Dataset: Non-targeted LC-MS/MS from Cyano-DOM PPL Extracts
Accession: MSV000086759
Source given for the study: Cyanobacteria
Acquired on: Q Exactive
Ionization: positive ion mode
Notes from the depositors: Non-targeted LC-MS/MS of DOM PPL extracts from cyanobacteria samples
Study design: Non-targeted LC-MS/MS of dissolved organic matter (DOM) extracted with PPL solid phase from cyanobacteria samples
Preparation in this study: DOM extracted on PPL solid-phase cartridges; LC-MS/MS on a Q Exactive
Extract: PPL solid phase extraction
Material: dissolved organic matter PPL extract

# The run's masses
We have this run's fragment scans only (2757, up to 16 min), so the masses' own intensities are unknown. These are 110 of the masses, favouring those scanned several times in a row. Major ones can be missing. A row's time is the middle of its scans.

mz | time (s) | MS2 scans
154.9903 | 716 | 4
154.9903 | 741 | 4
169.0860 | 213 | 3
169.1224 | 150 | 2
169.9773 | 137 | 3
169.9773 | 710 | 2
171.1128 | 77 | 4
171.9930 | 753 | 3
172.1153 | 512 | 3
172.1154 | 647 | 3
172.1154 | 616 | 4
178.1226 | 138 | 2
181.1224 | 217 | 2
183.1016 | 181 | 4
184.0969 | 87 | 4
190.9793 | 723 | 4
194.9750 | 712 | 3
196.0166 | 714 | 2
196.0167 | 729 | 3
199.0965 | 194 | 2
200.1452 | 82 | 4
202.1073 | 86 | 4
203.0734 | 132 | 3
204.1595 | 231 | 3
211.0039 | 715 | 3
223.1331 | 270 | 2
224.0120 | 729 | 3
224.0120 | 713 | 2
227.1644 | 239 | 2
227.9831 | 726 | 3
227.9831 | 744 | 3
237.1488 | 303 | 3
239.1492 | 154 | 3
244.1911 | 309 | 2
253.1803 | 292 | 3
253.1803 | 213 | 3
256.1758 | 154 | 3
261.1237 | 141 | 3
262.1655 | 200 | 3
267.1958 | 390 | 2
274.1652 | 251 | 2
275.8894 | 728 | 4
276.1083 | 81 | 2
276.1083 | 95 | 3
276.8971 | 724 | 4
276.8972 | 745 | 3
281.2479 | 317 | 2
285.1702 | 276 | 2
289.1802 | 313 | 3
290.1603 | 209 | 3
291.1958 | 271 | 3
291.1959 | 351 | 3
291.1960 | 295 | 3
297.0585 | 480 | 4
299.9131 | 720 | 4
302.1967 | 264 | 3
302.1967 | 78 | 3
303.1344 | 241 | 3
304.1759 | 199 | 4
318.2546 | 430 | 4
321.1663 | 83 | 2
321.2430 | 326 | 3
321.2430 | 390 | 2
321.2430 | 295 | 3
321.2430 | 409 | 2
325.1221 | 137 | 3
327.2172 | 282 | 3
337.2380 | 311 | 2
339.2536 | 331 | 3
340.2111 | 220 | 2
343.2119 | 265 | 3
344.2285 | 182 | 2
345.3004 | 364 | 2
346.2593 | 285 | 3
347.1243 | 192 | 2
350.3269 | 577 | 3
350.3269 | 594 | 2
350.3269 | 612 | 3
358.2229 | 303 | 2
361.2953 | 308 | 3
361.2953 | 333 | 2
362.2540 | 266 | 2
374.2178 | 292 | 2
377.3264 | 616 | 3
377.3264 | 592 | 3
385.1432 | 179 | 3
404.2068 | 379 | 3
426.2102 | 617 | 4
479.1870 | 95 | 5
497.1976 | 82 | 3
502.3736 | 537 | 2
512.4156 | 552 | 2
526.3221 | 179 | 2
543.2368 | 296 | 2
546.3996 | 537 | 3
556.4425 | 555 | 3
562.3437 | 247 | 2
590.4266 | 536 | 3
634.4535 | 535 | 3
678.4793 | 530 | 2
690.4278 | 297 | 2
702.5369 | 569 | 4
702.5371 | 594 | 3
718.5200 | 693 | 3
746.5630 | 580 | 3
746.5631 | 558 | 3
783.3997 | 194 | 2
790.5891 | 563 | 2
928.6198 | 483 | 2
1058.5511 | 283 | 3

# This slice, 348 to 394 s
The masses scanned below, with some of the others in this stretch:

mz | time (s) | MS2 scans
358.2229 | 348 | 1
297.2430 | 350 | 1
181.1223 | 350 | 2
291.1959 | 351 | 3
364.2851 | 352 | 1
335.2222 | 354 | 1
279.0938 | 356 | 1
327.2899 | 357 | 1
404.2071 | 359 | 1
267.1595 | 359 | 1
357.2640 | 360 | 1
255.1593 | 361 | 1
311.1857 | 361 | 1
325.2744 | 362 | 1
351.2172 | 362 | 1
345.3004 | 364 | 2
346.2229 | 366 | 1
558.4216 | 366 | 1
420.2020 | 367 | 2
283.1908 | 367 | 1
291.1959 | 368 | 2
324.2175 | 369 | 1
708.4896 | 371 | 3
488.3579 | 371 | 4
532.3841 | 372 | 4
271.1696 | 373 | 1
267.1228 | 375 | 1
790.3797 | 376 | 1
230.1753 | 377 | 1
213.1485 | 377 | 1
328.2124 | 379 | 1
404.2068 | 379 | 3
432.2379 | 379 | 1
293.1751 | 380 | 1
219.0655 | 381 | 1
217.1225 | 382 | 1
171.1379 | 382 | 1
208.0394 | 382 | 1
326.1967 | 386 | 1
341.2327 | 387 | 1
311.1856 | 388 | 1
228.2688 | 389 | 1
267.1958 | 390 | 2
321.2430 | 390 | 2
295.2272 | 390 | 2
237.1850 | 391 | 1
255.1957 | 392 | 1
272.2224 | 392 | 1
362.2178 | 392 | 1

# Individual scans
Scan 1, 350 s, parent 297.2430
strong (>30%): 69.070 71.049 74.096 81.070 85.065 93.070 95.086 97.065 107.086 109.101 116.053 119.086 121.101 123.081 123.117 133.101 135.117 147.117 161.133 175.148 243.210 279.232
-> Ion C18H33O3+, likely [M+H]+ of C18H32O3; structure open. (p = 0.71).
Fragment ions: m/z 69.070 C5H9+; m/z 71.049 C4H7O+; m/z 81.070 C6H9+; m/z 85.065 C5H9O+; m/z 93.070 C7H9+; m/z 95.086 C7H11+; m/z 97.065 C6H9O+; m/z 107.086 C8H11+ (loss of C10H22O3); m/z 109.101 C8H13+ (loss of C10H20O3); m/z 119.086 C9H11+; m/z 121.101 C9H13+ (loss of C9H20O3); m/z 123.081 C8H11O+ (loss of C10H22O2); m/z 123.117 C9H15+ (loss of C9H18O3); m/z 133.101 C10H13+; m/z 135.117 C10H15+ (loss of C8H18O3); m/z 147.117 C11H15+; m/z 161.133 C12H17+; m/z 243.210 C18H27+ (loss of 3 H2O); m/z 279.232 C18H31O2+ (loss of H2O)

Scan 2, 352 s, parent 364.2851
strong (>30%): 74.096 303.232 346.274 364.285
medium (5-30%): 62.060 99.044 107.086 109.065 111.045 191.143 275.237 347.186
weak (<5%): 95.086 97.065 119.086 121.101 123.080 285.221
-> Ion C22H38NO3+, likely [M+H]+ of C22H37NO3; structure open. (p = 0.94).
Fragment ions: m/z 62.060 C2H8NO+; m/z 74.096 C4H12N+; m/z 95.086 C7H11+; m/z 97.065 C6H9O+; m/z 99.044 C5H7O2+; m/z 107.086 C8H11+; m/z 109.065 C7H9O+; m/z 111.045 C6H7O2+; m/z 119.086 C9H11+; m/z 121.101 C9H13+; m/z 123.080 C8H11O+; m/z 191.143 C13H19O+ (loss of C9H19NO2); m/z 275.237 C19H31O+ (loss of C3H7NO2); m/z 285.221 C20H29O+; m/z 303.232 C20H31O2+ (loss of C2H7NO); m/z 346.274 C22H36NO2+ (loss of H2O); m/z 364.285 C22H38NO3+ precursor

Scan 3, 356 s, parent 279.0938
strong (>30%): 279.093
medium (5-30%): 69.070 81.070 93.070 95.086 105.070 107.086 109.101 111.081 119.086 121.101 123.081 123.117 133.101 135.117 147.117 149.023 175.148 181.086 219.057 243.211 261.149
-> Tentative composition C18H16OP+. A better scan would help confirm this.

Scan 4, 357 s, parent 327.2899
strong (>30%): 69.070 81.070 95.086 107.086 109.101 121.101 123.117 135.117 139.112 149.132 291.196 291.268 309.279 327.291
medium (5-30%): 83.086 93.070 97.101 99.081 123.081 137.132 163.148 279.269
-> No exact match. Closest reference: FA 20:2 ([M+H]+ 309.2788), shifted by +18.0106 (+H2O). Ion formula C20H39O3+. The link is tentative.
Fragment ions: m/z 81.070 C6H9+; m/z 83.086 C6H11+; m/z 93.070 C7H9+; m/z 95.086 C7H11+; m/z 97.101 C7H13+; m/z 99.081 C6H11O+; m/z 107.086 C8H11+; m/z 109.101 C8H13+; m/z 121.101 C9H13+; m/z 123.081 C8H11O+; m/z 123.117 C9H15+; m/z 135.117 C10H15+; m/z 137.132 C10H17+ (loss of C10H22O3); m/z 139.112 C9H15O+ (loss of C11H24O2); m/z 149.132 C11H17+; m/z 163.148 C12H19+; m/z 291.268 C20H35O+ (loss of 2 H2O); m/z 309.279 C20H37O2+ (loss of H2O); m/z 327.291 C20H39O3+ precursor

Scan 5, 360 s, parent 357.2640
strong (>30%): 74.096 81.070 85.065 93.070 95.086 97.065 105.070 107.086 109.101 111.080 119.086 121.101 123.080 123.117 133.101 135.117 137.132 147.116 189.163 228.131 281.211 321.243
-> Ion C20H37O5+, likely [M+H]+ of C20H36O5; structure open. (p = 0.85).
Fragment ions: m/z 81.070 C6H9+; m/z 85.065 C5H9O+; m/z 93.070 C7H9+; m/z 95.086 C7H11+; m/z 97.065 C6H9O+; m/z 105.070 C8H9+; m/z 107.086 C8H11+; m/z 109.101 C8H13+; m/z 111.080 C7H11O+; m/z 119.086 C9H11+; m/z 121.101 C9H13+; m/z 123.080 C8H11O+; m/z 123.117 C9H15+; m/z 133.101 C10H13+; m/z 135.117 C10H15+; m/z 137.132 C10H17+; m/z 147.116 C11H15+; m/z 189.163 C14H21+; m/z 281.211 C17H29O3+ (loss of C3H8O2); m/z 321.243 C20H33O3+ (loss of 2 H2O)

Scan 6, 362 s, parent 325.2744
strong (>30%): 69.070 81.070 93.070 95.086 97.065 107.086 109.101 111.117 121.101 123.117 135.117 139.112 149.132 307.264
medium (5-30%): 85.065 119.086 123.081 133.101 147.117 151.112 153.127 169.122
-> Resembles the [M+H]+ spectrum of FA 18:2;O (m/z 297.2424); the precursor differs by +C2H4. That gives C20H36O3 ([M+H]+). The scaffold is a hypothesis.
Fragment ions: m/z 69.070 C5H9+; m/z 81.070 C6H9+; m/z 85.065 C5H9O+; m/z 93.070 C7H9+; m/z 95.086 C7H11+; m/z 97.065 C6H9O+; m/z 107.086 C8H11+; m/z 109.101 C8H13+; m/z 111.117 C8H15+; m/z 119.086 C9H11+; m/z 121.101 C9H13+; m/z 123.117 C9H15+; m/z 133.101 C10H13+; m/z 135.117 C10H15+ (loss of C10H22O3); m/z 139.112 C9H15O+ (loss of C11H22O2); m/z 147.117 C11H15+; m/z 149.132 C11H17+ (loss of C9H20O3); m/z 153.127 C10H17O+ (loss of C10H20O2); m/z 307.264 C20H35O2+ (loss of H2O)

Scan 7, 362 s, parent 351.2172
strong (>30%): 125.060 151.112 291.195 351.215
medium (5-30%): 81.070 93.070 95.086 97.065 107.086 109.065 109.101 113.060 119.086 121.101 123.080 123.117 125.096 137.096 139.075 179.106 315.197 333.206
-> Composition C20H31O5+; not identified further. (p = 1.00).
Fragment ions: m/z 81.070 C6H9+; m/z 93.070 C7H9+; m/z 95.086 C7H11+; m/z 97.065 C6H9O+; m/z 107.086 C8H11+; m/z 109.065 C7H9O+; m/z 109.101 C8H13+; m/z 113.060 C6H9O2+; m/z 119.086 C9H11+; m/z 121.101 C9H13+; m/z 123.080 C8H11O+; m/z 123.117 C9H15+; m/z 125.060 C7H9O2+; m/z 125.096 C8H13O+; m/z 137.096 C9H13O+; m/z 139.075 C8H11O2+; m/z 151.112 C10H15O+; m/z 179.106 C11H15O2+ (loss of C9H16O3); m/z 291.195 C18H27O3+ (loss of C2H4O2); m/z 315.197 C20H27O3+ (loss of 2 H2O); m/z 333.206 C20H29O4+ (loss of H2O); m/z 351.215 C20H31O5+ precursor

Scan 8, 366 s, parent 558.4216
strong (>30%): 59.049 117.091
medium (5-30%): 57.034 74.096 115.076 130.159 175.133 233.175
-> [M+NH4]+ of C27H56O10, probably PPG (9), CC(O)COC(C)COC(C)COC(C)COC(C)COC(C)COC(C)COC(C)COC(C)CO. (p = 0.87).
Candidates for C27H56O10 [M+NH4]+, with the chance of each: 87% PPG (9), CC(O)COC(C)COC(C)COC(C)COC(C)COC(C)COC(C)COC(C)COC(C)CO; 13% not listed
Fragment ions: m/z 57.034 C3H5O+; m/z 59.049 C3H7O+; m/z 115.076 C6H11O2+; m/z 117.091 C6H13O2+; m/z 175.133 C9H19O3+; m/z 233.175 C12H25O4+

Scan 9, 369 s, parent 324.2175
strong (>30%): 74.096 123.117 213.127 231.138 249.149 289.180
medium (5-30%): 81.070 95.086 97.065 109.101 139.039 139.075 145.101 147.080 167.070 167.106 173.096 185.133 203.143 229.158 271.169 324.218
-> Composition C18H30NO4+; not identified further. (p = 0.99).
Fragment ions: m/z 81.070 C6H9+; m/z 95.086 C7H11+; m/z 97.065 C6H9O+; m/z 109.101 C8H13+; m/z 123.117 C9H15+; m/z 139.039 C7H7O3+ (loss of C11H23NO); m/z 139.075 C8H11O2+ (loss of C10H19NO2); m/z 145.101 C11H13+ (loss of C7H17NO4); m/z 147.080 C10H11O+ (loss of C8H19NO3); m/z 167.070 C9H11O3+ (loss of C9H19NO); m/z 167.106 C10H15O2+ (loss of C8H15NO2); m/z 173.096 C12H13O+; m/z 203.143 C14H19O+ (loss of C4H11NO3); m/z 213.127 C15H17O+; m/z 229.158 C16H21O+; m/z 231.138 C15H19O2+; m/z 249.149 C15H21O3+ (loss of C3H9NO); m/z 271.169 C18H23O2+ (loss of 2 H2O + NH3); m/z 289.180 C18H25O3+ (loss of H2O + NH3); m/z 324.218 C18H30NO4+ precursor

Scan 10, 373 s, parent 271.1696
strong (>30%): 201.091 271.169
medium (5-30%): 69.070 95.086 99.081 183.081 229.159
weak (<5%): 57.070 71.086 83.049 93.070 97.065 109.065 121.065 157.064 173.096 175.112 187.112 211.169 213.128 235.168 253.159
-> Composition C18H23O2+; not identified further. (p = 0.99).
Fragment ions: m/z 57.070 C4H9+; m/z 69.070 C5H9+; m/z 71.086 C5H11+; m/z 83.049 C5H7O+ (loss of C13H16O); m/z 93.070 C7H9+ (loss of C11H14O2); m/z 95.086 C7H11+ (loss of C11H12O2); m/z 97.065 C6H9O+ (loss of C12H14O); m/z 99.081 C6H11O+ (loss of C12H12O); m/z 109.065 C7H9O+ (loss of C11H14O); m/z 121.065 C8H9O+ (loss of C10H14O); m/z 173.096 C12H13O+ (loss of C6H10O); m/z 175.112 C12H15O+ (loss of C6H8O); m/z 183.081 C13H11O+ (loss of C5H12O); m/z 187.112 C13H15O+ (loss of C5H8O); m/z 201.091 C13H13O2+ (loss of C5H10); m/z 213.128 C15H17O+ (loss of C3H6O); m/z 229.159 C16H21O+ (loss of C2H2O); m/z 253.159 C18H21O+ (loss of H2O); m/z 271.169 C18H23O2+ precursor

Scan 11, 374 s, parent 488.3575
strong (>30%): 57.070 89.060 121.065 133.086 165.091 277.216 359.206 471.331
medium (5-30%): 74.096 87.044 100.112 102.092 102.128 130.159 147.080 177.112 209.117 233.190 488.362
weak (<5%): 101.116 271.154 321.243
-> [M+NH4]+ of C26H46O7, probably CC(C)(C)CC(C)(C)c1ccc(OCCOCCOCCOCCOCCOCCO)cc1. (p = 0.78).
Candidates for C26H46O7 [M+NH4]+, with the chance of each: 78% CC(C)(C)CC(C)(C)c1ccc(OCCOCCOCCOCCOCCOCCO)cc1; 22% not listed
Fragment ions: m/z 57.070 C4H9+ from *C(C)(C)C; m/z 87.044 C4H7O2+; m/z 121.065 C8H9O+; m/z 147.080 C10H11O+; m/z 165.091 C10H13O2+; m/z 209.117 C12H17O3+; m/z 233.190 C16H25O+ from *CCOc1ccc(C(C)(C)CC(C)(C)C)cc1; m/z 271.154 C14H23O5+; m/z 359.206 C18H31O7+ from *c1ccc(OCCOCCOCCOCCOCCOCCO)cc1; m/z 471.331 C26H47O7+ (loss of NH3); m/z 488.362 C26H50NO7+ precursor

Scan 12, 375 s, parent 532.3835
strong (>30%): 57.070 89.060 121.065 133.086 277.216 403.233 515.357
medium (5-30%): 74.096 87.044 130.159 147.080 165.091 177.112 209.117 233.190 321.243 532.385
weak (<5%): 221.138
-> Tentatively CC(C)(C)CC(C)(C)c1ccc(OCCOCCOCCOCCOCCOCCOCCO)cc1 (C28H50O8, [M+NH4]+). (p = 0.67).
Candidates for C28H50O8 [M+NH4]+, with the chance of each: 67% CC(C)(C)CC(C)(C)c1ccc(OCCOCCOCCOCCOCCOCCOCCO)cc1; 33% not listed
Fragment ions: m/z 57.070 C4H9+; m/z 87.044 C4H7O2+; m/z 121.065 C8H9O+; m/z 147.080 C10H11O+; m/z 165.091 C10H13O2+; m/z 209.117 C12H17O3+; m/z 233.190 C16H25O+; m/z 277.216 C18H29O2+; m/z 403.233 C20H35O8+ (loss of C8H19N); m/z 515.357 C28H51O8+ (loss of NH3); m/z 532.385 C28H54NO8+ precursor

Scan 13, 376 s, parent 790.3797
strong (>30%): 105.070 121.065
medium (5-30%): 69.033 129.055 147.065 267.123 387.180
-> Ion C44H56NO12+, likely [2M+NH4]+ of C22H26O6; structure open. This ion alone may not settle the call. (p = 0.89).
Fragment ions: m/z 69.033 C4H5O+; m/z 105.070 C8H9+; m/z 121.065 C8H9O+; m/z 129.055 C6H9O3+; m/z 147.065 C6H11O4+; m/z 267.123 C14H19O5+; m/z 387.180 C22H27O6+

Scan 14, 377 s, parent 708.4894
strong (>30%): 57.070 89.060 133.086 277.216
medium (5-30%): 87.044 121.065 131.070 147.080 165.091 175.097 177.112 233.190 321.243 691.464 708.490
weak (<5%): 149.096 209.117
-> Tentatively Octoxynol-11, CC(C)(C)CC(C)(C)c1ccc(OCCOCCOCCOCCOCCOCCOCCOCCOCCOCCOCCO)cc1 (C36H66O12, [M+NH4]+). (p = 0.65). Likely class: Benzene and substituted derivatives.
Candidates for C36H66O12 [M+NH4]+, with the chance of each: 65% Octoxynol-11, CC(C)(C)CC(C)(C)c1ccc(OCCOCCOCCOCCOCCOCCOCCOCCOCCOCCOCCO)cc1; 3% CCCCCCCCc1ccc(OCCOCCOCCOCCOCCOCCOCCOCCOCCOCCOCCO)cc1; 32% not listed
Fragment ions: m/z 57.070 C4H9+; m/z 87.044 C4H7O2+; m/z 89.060 C4H9O2+; m/z 121.065 C8H9O+; m/z 131.070 C6H11O3+; m/z 133.086 C6H13O3+; m/z 147.080 C10H11O+; m/z 149.096 C10H13O+; m/z 165.091 C10H13O2+; m/z 175.097 C8H15O4+; m/z 177.112 C8H17O4+; m/z 209.117 C12H17O3+; m/z 233.190 C16H25O+; m/z 277.216 C18H29O2+; m/z 321.243 C20H33O3+; m/z 691.464 C36H67O12+ (loss of NH3); m/z 708.490 C36H70NO12+ precursor

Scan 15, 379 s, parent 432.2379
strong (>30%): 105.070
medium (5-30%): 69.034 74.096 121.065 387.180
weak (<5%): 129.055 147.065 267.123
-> Tentative composition C24H34NO6+. A better scan would help confirm this. (p = 0.79).
Fragment ions: m/z 69.034 C4H5O+; m/z 74.096 C4H12N+; m/z 105.070 C8H9+; m/z 121.065 C8H9O+; m/z 129.055 C6H9O3+; m/z 147.065 C6H11O4+; m/z 267.123 C14H19O5+ (loss of C10H15NO); m/z 387.180 C22H27O6+ (loss of C2H7N)

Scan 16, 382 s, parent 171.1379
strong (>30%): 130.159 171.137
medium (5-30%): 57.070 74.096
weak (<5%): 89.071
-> Tentative composition C10H19O2+. Much of the strong signal is not assigned to this ion.

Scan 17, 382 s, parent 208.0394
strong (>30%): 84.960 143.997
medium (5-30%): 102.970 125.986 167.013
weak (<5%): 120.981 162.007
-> Probably not a sample metabolite as such: calcium adduct ion, CaC7H10N3O2+. (p = 0.80)

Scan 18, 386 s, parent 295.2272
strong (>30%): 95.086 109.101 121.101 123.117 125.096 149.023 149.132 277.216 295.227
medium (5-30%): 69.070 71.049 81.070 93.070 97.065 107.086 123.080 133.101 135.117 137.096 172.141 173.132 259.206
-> Composition C18H31O3+; not identified further. (p = 1.00).
Fragment ions: m/z 69.070 C5H9+; m/z 71.049 C4H7O+; m/z 81.070 C6H9+; m/z 93.070 C7H9+; m/z 95.086 C7H11+; m/z 97.065 C6H9O+ (loss of C12H22O2); m/z 107.086 C8H11+ (loss of C10H20O3); m/z 109.101 C8H13+ (loss of C10H18O3); m/z 121.101 C9H13+ (loss of C9H18O3); m/z 123.080 C8H11O+ (loss of C10H20O2); m/z 123.117 C9H15+ (loss of C9H16O3); m/z 125.096 C8H13O+ (loss of C10H18O2); m/z 133.101 C10H13+ (loss of C8H18O3); m/z 135.117 C10H15+ (loss of C8H16O3); m/z 137.096 C9H13O+ (loss of C9H18O2); m/z 149.132 C11H17+ (loss of C7H14O3); m/z 259.206 C18H27O+ (loss of 2 H2O); m/z 277.216 C18H29O2+ (loss of H2O); m/z 295.227 C18H31O3+ precursor

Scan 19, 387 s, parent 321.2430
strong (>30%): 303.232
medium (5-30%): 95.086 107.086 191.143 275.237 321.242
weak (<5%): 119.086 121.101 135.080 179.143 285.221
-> Tentatively 12,15-Epoxy-13,14-dimethyloctadeca-12,14,16-trienoic acid, CC=Cc1oc(CCCCCCCCCCC(=O)O)c(C)c1C or a related isomer (C20H32O3, [M+H]+). (p = 0.56).
Fragment ions: m/z 95.086 C7H11+; m/z 107.086 C8H11+; m/z 119.086 C9H11+; m/z 121.101 C9H13+; m/z 135.080 C9H11O+ (loss of C11H22O2); m/z 179.143 C12H19O+ (loss of C8H14O2); m/z 191.143 C13H19O+ (loss of C7H14O2); m/z 275.237 C19H31O+ (loss of CH2O2); m/z 285.221 C20H29O+ (loss of 2 H2O); m/z 303.232 C20H31O2+ (loss of H2O); m/z 321.242 C20H33O3+ precursor

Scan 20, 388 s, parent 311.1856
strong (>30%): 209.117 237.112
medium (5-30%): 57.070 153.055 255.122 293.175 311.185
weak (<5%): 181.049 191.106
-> Ion C17H27O5+, likely [M+H]+ of C17H26O5; structure open. (p = 0.83).
Fragment ions: m/z 57.070 C4H9+; m/z 153.055 C8H9O3+ (loss of C9H18O2); m/z 181.049 C9H9O4+ (loss of C8H18O); m/z 191.106 C12H15O2+ (loss of C5H12O3); m/z 209.117 C12H17O3+ (loss of C5H10O2); m/z 237.112 C13H17O4+ (loss of C4H10O); m/z 255.122 C13H19O5+ (loss of C4H8); m/z 293.175 C17H25O4+ (loss of H2O); m/z 311.185 C17H27O5+ precursor

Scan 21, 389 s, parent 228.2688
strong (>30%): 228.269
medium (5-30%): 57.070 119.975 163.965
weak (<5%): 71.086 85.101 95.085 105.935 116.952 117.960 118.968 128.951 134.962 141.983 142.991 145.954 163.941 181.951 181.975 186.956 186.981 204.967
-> Tentative composition C15H34N+.

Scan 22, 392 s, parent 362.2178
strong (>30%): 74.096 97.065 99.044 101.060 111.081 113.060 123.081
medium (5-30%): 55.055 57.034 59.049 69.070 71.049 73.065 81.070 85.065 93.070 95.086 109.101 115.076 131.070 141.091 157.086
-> Tentative composition C17H32NO7+. (p = 0.59).
Fragment ions: m/z 55.055 C4H7+; m/z 57.034 C3H5O+; m/z 59.049 C3H7O+; m/z 69.070 C5H9+; m/z 71.049 C4H7O+; m/z 73.065 C4H9O+; m/z 81.070 C6H9+; m/z 85.065 C5H9O+; m/z 93.070 C7H9+; m/z 95.086 C7H11+; m/z 97.065 C6H9O+; m/z 99.044 C5H7O2+; m/z 101.060 C5H9O2+; m/z 109.101 C8H13+; m/z 111.081 C7H11O+; m/z 113.060 C6H9O2+; m/z 115.076 C6H11O2+; m/z 123.081 C8H11O+; m/z 131.070 C6H11O3+; m/z 141.091 C8H13O2+; m/z 157.086 C8H13O3+

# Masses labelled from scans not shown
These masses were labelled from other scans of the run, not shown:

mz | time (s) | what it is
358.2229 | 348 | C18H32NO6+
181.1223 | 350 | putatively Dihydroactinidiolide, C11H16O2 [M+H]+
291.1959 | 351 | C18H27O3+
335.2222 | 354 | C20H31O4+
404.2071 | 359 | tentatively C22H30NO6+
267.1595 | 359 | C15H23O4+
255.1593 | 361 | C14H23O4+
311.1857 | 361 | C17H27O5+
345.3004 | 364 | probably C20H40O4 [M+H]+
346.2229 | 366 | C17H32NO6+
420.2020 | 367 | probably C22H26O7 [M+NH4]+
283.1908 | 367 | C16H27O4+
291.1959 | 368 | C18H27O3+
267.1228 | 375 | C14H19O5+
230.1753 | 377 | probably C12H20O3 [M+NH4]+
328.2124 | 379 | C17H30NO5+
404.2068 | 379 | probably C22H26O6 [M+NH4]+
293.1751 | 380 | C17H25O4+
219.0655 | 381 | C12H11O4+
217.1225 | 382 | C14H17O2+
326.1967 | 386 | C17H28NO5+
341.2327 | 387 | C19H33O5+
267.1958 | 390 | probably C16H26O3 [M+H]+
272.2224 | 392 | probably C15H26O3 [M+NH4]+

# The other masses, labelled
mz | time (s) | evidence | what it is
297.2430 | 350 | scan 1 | probably C18H32O3 [M+H]+
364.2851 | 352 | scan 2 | probably C22H37NO3 [M+H]+
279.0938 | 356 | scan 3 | tentatively C18H16OP+
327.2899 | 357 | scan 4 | C20H39O3+
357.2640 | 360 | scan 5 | probably C20H36O5 [M+H]+
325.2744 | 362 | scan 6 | probably C20H36O3 [M+H]+
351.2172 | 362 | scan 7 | C20H31O5+
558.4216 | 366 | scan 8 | likely PPG (9), C27H56O10 [M+NH4]+, usually a lab contaminant
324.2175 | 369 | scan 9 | C18H30NO4+
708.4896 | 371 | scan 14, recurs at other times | tentatively Octoxynol-11, C36H66O12 [M+NH4]+, usually a lab contaminant (perhaps background, or a peak's tail)
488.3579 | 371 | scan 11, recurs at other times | likely CC(C)(C)CC(C)(C)c1ccc(OCCOCCOCCOCCOCCOCCO)cc1, C26H46O7 [M+NH4]+, usually a lab contaminant (perhaps background, or a peak's tail)
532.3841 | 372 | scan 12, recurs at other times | tentatively CC(C)(C)CC(C)(C)c1ccc(OCCOCCOCCOCCOCCOCCOCCO)cc1, C28H50O8 [M+NH4]+, usually a lab contaminant (perhaps background, or a peak's tail)
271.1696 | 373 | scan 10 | C18H23O2+
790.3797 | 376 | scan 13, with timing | probably [2M+NH4]+ of the molecule that gives 404.2068 (C22H26O6)
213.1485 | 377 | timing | probably [M+H]+ of the molecule that gives 230.1753 (C12H20O3)
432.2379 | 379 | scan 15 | tentatively C24H34NO6+
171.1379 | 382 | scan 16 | tentatively C10H19O2+ (the spectrum may be mixed)
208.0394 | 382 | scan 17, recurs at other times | probably a calcium adduct ion (perhaps background, or a peak's tail)
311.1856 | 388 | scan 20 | probably C17H26O5 [M+H]+
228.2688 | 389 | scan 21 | tentatively C15H34N+
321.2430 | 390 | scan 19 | tentatively 12,15-Epoxy-13,14-dimethyloctadeca-12,14,16-trienoic acid or an isomer, C20H32O3 [M+H]+
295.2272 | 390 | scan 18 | C18H31O3+
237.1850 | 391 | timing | probably [M+H-H2O]+ of the molecule that gives 272.2224 (C15H26O3)
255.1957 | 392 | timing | probably [M+H]+ of the molecule that gives 272.2224 (C15H26O3)
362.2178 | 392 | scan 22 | tentatively C17H32NO7+

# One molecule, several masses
- At 377 s, 2 masses probably come from one molecule, C12H20O3: 230.1753 [M+NH4]+ and 213.1485 [M+H]+.
- At 379 s, 2 masses probably come from one molecule, C22H26O6: 404.2068 [M+NH4]+ and 790.3797 [2M+NH4]+.
- At 392 s, 3 masses probably come from one molecule, C15H26O3: 272.2224 [M+NH4]+, 255.1957 [M+H]+ and 237.1850 [M+H-H2O]+.